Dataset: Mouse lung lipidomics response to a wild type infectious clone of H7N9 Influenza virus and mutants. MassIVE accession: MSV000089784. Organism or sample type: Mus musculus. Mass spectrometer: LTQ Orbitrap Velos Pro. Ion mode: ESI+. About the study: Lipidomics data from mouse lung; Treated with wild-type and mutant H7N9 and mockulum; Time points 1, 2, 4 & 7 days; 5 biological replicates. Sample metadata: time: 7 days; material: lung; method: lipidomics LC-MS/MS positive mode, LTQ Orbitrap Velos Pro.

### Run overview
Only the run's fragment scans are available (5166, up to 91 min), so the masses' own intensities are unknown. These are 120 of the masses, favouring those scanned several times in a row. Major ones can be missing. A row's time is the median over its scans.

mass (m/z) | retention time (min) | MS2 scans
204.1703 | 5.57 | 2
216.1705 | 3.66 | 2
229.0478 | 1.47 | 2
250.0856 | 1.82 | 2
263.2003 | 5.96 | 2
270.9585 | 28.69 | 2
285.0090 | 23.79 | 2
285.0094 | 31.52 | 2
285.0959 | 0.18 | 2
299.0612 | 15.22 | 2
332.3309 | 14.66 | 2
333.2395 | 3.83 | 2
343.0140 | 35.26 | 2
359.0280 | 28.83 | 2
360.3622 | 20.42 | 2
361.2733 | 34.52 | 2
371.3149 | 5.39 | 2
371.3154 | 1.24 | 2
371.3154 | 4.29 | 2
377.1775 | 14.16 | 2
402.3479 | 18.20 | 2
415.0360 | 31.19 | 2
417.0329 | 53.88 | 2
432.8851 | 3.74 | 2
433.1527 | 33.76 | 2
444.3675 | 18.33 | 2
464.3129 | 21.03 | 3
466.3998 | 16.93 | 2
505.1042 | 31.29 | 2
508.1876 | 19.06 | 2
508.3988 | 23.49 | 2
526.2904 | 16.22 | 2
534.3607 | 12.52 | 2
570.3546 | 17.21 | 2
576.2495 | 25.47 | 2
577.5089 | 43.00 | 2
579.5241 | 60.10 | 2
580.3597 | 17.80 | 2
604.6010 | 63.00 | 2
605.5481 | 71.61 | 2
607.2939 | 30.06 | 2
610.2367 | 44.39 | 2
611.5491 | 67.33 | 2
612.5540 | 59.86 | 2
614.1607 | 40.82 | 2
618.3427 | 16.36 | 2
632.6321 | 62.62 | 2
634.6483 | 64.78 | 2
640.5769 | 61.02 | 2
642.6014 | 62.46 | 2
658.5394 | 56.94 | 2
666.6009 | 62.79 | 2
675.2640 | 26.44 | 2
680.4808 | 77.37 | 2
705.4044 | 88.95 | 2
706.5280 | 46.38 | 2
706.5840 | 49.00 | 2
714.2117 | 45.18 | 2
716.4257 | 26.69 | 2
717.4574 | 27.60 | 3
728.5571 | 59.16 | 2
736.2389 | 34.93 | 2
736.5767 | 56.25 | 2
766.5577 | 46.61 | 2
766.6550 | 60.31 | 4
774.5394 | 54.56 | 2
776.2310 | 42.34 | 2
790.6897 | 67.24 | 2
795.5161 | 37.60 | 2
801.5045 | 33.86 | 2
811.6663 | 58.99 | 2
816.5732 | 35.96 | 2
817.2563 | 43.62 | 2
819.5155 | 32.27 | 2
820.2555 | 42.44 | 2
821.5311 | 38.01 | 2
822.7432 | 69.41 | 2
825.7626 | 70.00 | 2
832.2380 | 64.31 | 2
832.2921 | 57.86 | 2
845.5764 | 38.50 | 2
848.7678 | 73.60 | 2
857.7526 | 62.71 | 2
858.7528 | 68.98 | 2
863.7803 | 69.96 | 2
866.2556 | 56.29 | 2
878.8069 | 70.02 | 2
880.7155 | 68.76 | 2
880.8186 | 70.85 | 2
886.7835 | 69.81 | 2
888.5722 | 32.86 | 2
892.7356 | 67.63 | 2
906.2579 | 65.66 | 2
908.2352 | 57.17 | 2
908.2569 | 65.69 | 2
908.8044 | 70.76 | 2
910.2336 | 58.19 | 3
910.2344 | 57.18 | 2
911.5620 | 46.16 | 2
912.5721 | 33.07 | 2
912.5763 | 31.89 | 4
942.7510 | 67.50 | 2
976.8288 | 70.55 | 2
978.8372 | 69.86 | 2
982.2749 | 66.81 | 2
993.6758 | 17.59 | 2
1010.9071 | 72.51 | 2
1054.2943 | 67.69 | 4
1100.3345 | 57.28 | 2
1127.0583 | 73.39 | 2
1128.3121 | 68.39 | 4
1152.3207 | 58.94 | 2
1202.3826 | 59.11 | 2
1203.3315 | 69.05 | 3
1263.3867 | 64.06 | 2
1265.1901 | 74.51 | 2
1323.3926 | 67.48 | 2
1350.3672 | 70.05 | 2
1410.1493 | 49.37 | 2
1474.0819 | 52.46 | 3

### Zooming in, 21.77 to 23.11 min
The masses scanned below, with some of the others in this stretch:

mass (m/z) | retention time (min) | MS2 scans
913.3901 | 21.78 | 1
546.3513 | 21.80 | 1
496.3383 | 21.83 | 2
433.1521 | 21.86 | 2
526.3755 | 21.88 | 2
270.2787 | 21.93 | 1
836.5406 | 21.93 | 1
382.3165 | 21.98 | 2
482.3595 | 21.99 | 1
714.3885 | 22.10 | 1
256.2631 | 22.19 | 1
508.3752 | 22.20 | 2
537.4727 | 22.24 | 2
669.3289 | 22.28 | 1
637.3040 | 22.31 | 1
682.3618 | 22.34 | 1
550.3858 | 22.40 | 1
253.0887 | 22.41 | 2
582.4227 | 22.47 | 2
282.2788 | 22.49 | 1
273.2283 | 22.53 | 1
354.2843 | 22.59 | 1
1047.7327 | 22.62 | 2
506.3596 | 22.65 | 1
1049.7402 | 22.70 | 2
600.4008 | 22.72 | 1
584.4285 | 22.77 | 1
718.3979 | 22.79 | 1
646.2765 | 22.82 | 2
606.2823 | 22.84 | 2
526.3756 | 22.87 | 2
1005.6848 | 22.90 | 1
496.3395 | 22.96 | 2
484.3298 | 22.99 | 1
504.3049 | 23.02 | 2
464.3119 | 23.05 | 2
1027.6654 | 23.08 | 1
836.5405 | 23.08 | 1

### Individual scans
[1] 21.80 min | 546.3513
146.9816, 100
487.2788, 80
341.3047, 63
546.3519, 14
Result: C26H54NNaO7P+; most likely C26H54NO7P as [M+Na]+. No structure assigned. Likely class: Glycerophospholipids.
Annotated peaks: 146.9816 C2H5NaO4P+ | 341.3047 C21H41O3+ | 487.2788 C23H45NaO7P+ (loss of C3H9N) | 546.3519 C26H54NNaO7P+ precursor

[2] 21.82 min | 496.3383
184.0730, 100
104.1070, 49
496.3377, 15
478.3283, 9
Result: LPC 16:0, C24H50NO7P, [M+H]+; lysophosphatidylcholine by its class-specific fragments.
Annotated peaks: 104.1070 C5H14NO+ | 184.0730 C5H15NO4P+ | 478.3283 C24H49NO6P+ (loss of H2O) | 496.3377 C24H51NO7P+ precursor

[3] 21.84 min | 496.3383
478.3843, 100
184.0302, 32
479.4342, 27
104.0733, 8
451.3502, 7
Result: The ion is C24H51NO7P+. A better scan would help confirm this. Much of the strong signal is not assigned to this ion.

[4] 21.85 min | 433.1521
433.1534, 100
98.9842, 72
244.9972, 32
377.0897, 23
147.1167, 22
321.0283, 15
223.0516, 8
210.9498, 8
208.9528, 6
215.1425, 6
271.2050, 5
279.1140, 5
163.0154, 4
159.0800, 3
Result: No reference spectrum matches. Formula: undetermined. Neutral losses: C4H8 to 377.0897. Fragments with one fitting formula: 147.1167 C11H15+.

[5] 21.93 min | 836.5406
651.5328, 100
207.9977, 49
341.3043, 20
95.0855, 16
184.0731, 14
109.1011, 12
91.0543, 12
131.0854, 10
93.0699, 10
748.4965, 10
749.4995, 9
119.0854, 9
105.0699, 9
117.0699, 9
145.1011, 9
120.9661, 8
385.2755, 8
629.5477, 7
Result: Lipid: PS 40:6 (C46H78NO10P, [M+H]+).
Annotated peaks: 91.0543 C7H7+ | 93.0699 C7H9+ | 95.0855 C7H11+ | 105.0699 C8H9+ | 109.1011 C8H13+ | 117.0699 C9H9+ | 119.0854 C9H11+ | 131.0854 C10H11+ | 145.1011 C11H13+ | 341.3043 C21H41O3+ | 629.5477 C41H73O4+

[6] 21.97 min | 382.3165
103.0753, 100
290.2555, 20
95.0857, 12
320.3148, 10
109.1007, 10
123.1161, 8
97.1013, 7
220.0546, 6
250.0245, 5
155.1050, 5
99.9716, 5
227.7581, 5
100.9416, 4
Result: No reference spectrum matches. Formula: undetermined. Fragments with one fitting formula: 123.1161 C9H15+, 109.1007 C8H13+, 103.0753 C5H11O2+, 97.1013 C7H13+, 95.0857 C7H11+.

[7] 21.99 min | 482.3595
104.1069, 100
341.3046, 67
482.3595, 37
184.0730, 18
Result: Likely the lipid LPC O-16:0 (C24H52NO6P, [M+H]+).
Annotated peaks: 104.1069 C5H14NO+ | 184.0730 C5H15NO4P+ | 341.3046 C21H41O3+ | 482.3595 C24H53NO6P+ precursor

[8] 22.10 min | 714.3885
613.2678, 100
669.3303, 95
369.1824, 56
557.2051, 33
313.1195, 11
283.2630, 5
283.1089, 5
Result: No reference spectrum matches. Formula candidates: C45H52N3O5+ 0.08. Neutral losses: C2H7N to 669.3303.

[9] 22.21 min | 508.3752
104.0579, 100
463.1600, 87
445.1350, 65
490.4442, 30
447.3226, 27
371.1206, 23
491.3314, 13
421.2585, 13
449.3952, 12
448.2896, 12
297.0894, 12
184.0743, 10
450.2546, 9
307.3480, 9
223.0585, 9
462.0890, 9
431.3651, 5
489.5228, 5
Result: Tentative composition C26H55NO6P+. Much of the strong signal is not assigned to this ion.

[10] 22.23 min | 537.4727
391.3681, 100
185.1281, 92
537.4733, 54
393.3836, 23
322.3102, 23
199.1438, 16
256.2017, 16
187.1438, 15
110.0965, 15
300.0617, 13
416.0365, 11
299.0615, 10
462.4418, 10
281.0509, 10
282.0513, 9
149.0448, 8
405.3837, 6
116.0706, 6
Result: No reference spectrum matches. Formula candidates: C31H61N4O3+ 0.09. Neutral losses: C2H5NO2 to 462.4418. Fragments with one fitting formula: 116.0706 C5H10NO2+, 110.0965 C7H12N+.

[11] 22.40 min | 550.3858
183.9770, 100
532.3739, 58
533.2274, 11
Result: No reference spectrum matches. Formula candidates: C28H57NO7P+ 0.90. The first would be C28H56NO7P as [M+H]+.

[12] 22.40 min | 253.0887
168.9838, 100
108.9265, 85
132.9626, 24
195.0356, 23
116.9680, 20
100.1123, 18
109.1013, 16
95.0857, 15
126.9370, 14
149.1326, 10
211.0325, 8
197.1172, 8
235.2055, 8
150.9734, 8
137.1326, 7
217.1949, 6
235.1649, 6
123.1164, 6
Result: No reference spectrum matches. Formula: undetermined. Fragments with one fitting formula: 149.1326 C11H17+, 123.1164 C9H15+, 109.1013 C8H13+, 95.0857 C7H11+.

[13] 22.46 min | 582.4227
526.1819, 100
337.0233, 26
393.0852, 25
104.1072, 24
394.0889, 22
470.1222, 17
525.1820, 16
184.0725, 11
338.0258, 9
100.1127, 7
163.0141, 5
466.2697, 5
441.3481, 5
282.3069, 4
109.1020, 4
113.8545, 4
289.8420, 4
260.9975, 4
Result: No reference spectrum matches. Formula: undetermined. Fragments with one fitting formula: 104.1072 C5H14NO+, 100.1127 C6H14N+. Often a marker: 104.1072 (choline); isomers are possible.

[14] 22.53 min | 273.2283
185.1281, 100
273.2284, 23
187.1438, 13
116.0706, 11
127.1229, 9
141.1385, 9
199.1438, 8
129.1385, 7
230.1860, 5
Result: C13H29N4O2+; most likely C13H28N4O2 as [M+H]+. No structure assigned.
Annotated peaks: 116.0706 C5H10NO2+ | 127.1229 C7H15N2+ | 129.1385 C7H17N2+ | 141.1385 C8H17N2+ | 185.1281 C9H17N2O2+ (loss of C4H12N2) | 187.1438 C9H19N2O2+ (loss of C4H10N2) | 199.1438 C10H19N2O2+ (loss of C3H10N2) | 230.1860 C11H24N3O2+ (loss of C2H5N) | 273.2284 C13H29N4O2+ precursor

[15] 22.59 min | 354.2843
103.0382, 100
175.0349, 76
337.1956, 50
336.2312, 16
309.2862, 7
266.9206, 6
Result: Reads as siloxane background ion. A better scan would help confirm this.

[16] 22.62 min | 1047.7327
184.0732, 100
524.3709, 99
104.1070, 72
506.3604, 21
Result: The ion is C52H109N2O14P2+. Likely class: Glycerophospholipids.
Annotated peaks: 104.1070 C5H14NO+ | 184.0732 C5H15NO4P+

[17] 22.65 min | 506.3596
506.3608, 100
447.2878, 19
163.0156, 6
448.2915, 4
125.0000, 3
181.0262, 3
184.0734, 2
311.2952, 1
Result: C26H52NO6P, seen as [M+H]+: LPC O-18:2.
Annotated peaks: 125.0000 C2H6O4P+ | 163.0156 C5H8O4P+ | 181.0262 C5H10O5P+ | 184.0734 C5H15NO4P+ | 447.2878 C23H44O6P+ (loss of C3H9N) | 506.3608 C26H53NO6P+ precursor

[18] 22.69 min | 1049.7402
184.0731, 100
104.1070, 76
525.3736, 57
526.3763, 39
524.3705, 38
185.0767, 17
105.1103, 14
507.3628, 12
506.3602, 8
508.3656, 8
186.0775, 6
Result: The ion is C52H109N2O14P2+. What was isolated is the M+2 isotope of that ion.

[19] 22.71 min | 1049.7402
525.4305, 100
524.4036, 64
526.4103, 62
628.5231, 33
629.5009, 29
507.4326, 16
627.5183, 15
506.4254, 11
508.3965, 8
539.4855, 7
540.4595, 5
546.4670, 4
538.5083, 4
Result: Tentative composition C52H109N2O14P2+. What was isolated is the M+2 isotope of that ion.

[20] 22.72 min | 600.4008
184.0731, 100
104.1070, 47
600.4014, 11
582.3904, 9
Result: Lipid: LPC 24:4 (C32H58NO7P, [M+H]+). Double-bond position and branching are not determined.
Annotated peaks: 104.1070 C5H14NO+ | 184.0731 C5H15NO4P+ | 582.3904 C32H57NO6P+ (loss of H2O) | 600.4014 C32H59NO7P+ precursor

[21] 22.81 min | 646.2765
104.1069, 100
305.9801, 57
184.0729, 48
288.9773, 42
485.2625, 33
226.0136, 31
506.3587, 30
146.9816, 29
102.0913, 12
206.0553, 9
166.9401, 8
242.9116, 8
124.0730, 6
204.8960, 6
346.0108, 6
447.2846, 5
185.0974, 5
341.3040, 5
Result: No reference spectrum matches. Formula: undetermined. Fragments with one fitting formula: 104.1069 C5H14NO+, 102.0913 C5H12NO+. Often a marker: 104.1069 (choline); isomers are possible.

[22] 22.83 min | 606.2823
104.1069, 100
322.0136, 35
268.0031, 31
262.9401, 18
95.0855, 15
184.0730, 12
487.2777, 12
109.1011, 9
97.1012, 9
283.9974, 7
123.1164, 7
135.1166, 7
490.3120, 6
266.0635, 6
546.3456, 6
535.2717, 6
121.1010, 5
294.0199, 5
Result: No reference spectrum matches. Formula: undetermined. Fragments with one fitting formula: 135.1166 C10H15+, 123.1164 C9H15+, 121.1010 C9H13+, 109.1011 C8H13+, 104.1069 C5H14NO+, 97.1012 C7H13+, 95.0855 C7H11+. Often a marker: 104.1069 (choline); isomers are possible.

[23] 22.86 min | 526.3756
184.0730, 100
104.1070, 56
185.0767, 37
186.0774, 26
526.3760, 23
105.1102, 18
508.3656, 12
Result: Tentative composition C26H55NO7P+. What was isolated is the M+2 isotope of that ion.

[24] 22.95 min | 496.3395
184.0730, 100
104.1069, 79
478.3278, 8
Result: Level 3: LPC 16:0 | C24H50NO7P | [M+H]+.
Annotated peaks: 104.1069 C5H14NO+ | 184.0730 C5H15NO4P+ | 478.3278 C24H49NO6P+ (loss of H2O)

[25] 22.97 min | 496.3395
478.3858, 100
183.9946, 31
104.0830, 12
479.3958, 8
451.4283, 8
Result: The ion is C24H51NO7P+. A better scan would help confirm this. Much of the strong signal is not assigned to this ion.

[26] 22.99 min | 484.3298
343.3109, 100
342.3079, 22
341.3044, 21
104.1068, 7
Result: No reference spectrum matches. Formula: undetermined. Neutral losses: C2H8NO4P to 343.3109. Fragments with one fitting formula: 104.1068 C5H14NO+.

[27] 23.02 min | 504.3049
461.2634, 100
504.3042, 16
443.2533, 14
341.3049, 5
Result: LPE 18:0, C23H48NO7P, [M+Na]+ (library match). Compound class: lysophosphatidylethanolamine.
Annotated peaks: 341.3049 C21H41O3+ | 443.2533 C21H41NaO6P+ (loss of C2H7NO) | 461.2634 C21H43NaO7P+ (loss of C2H5N) | 504.3042 C23H48NNaO7P+ precursor

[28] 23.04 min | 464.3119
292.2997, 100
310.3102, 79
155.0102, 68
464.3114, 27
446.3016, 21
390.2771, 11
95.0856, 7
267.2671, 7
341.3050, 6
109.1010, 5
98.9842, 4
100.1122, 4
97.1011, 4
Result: C23H46NO6P, [M+H]+: LPE O-18:2 or an isomer (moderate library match). (ether lysophosphatidylethanolamine).
Annotated peaks: 95.0856 C7H11+ | 97.1011 C7H13+ | 98.9842 H4O4P+ | 109.1010 C8H13+ | 155.0102 C3H8O5P+ | 292.2997 C20H38N+ | 310.3102 C20H40NO+ | 390.2771 C20H41NO4P+ (loss of C3H6O2) | 446.3016 C23H45NO5P+ (loss of H2O) | 464.3114 C23H47NO6P+ precursor

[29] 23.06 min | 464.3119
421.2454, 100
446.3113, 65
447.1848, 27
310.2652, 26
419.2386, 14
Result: The ion is C23H47NO6P+. A better scan would help confirm this. Much of the strong signal is not assigned to this ion.

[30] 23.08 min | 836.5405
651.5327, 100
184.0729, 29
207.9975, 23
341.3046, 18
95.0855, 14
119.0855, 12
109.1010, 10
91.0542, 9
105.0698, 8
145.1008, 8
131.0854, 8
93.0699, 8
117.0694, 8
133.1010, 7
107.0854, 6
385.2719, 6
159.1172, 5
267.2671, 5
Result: Fragments are those of a phosphatidylserine. Mass fits PS 40:6, C46H78NO10P, as [M+H]+. Only the total of carbons and double bonds is known.
Annotated peaks: 91.0542 C7H7+ | 93.0699 C7H9+ | 95.0855 C7H11+ | 105.0698 C8H9+ | 107.0854 C8H11+ | 109.1010 C8H13+ | 117.0694 C9H9+ | 119.0855 C9H11+ | 131.0854 C10H11+ | 133.1010 C10H13+ | 145.1008 C11H13+ | 159.1172 C12H15+ | 267.2671 C18H35O+ | 341.3046 C21H41O3+

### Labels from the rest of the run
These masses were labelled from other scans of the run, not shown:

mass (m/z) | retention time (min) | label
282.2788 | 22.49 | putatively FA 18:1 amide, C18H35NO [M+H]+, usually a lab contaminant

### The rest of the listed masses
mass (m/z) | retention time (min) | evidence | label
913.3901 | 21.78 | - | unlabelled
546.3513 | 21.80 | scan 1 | probably C26H54NO7P [M+Na]+
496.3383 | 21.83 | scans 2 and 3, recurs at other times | LPC 16:0, C24H50NO7P [M+H]+ (perhaps background, or a peak's tail)
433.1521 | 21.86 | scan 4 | unlabelled
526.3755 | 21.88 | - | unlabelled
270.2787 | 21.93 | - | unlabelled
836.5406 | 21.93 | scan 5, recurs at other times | PS 40:6, C46H78NO10P [M+H]+ (perhaps background, or a peak's tail)
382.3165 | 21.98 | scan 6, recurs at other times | unlabelled (perhaps background, or a peak's tail)
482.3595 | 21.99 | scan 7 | likely LPC O-16:0, C24H52NO6P [M+H]+
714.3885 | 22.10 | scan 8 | unlabelled
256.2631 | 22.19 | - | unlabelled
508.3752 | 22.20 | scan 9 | tentatively C26H55NO6P+ (the spectrum may be mixed)
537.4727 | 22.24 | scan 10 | unlabelled
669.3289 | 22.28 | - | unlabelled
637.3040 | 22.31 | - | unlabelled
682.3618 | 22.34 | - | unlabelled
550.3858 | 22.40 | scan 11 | unlabelled
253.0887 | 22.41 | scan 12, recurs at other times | unlabelled (perhaps background, or a peak's tail)
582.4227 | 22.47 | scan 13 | unlabelled
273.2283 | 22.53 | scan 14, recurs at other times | probably C13H28N4O2 [M+H]+ (perhaps background, or a peak's tail)
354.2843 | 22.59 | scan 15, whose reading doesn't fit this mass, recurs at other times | unlabelled (perhaps background, or a peak's tail)
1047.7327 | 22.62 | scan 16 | C52H109N2O14P2+
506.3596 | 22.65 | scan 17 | putatively LPC O-18:2, C26H52NO6P [M+H]+
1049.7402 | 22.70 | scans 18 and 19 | perhaps an isotope peak of C52H109N2O14P2+
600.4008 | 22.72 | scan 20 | LPC 24:4, C32H58NO7P [M+H]+
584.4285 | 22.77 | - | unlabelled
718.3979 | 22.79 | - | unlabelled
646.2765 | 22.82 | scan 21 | unlabelled
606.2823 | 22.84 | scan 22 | unlabelled
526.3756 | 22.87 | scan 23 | perhaps an isotope peak of C26H55NO7P+
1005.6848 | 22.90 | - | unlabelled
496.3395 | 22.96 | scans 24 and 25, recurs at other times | LPC 16:0, C24H50NO7P [M+H]+ (perhaps background, or a peak's tail)
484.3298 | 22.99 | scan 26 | unlabelled
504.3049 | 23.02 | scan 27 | putatively LPE 18:0, C23H48NO7P [M+Na]+
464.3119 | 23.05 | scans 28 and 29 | tentatively LPE O-18:2 or an isomer, C23H46NO6P [M+H]+
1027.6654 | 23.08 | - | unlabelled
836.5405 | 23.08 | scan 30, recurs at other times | PS 40:6, C46H78NO10P [M+H]+ (perhaps background, or a peak's tail)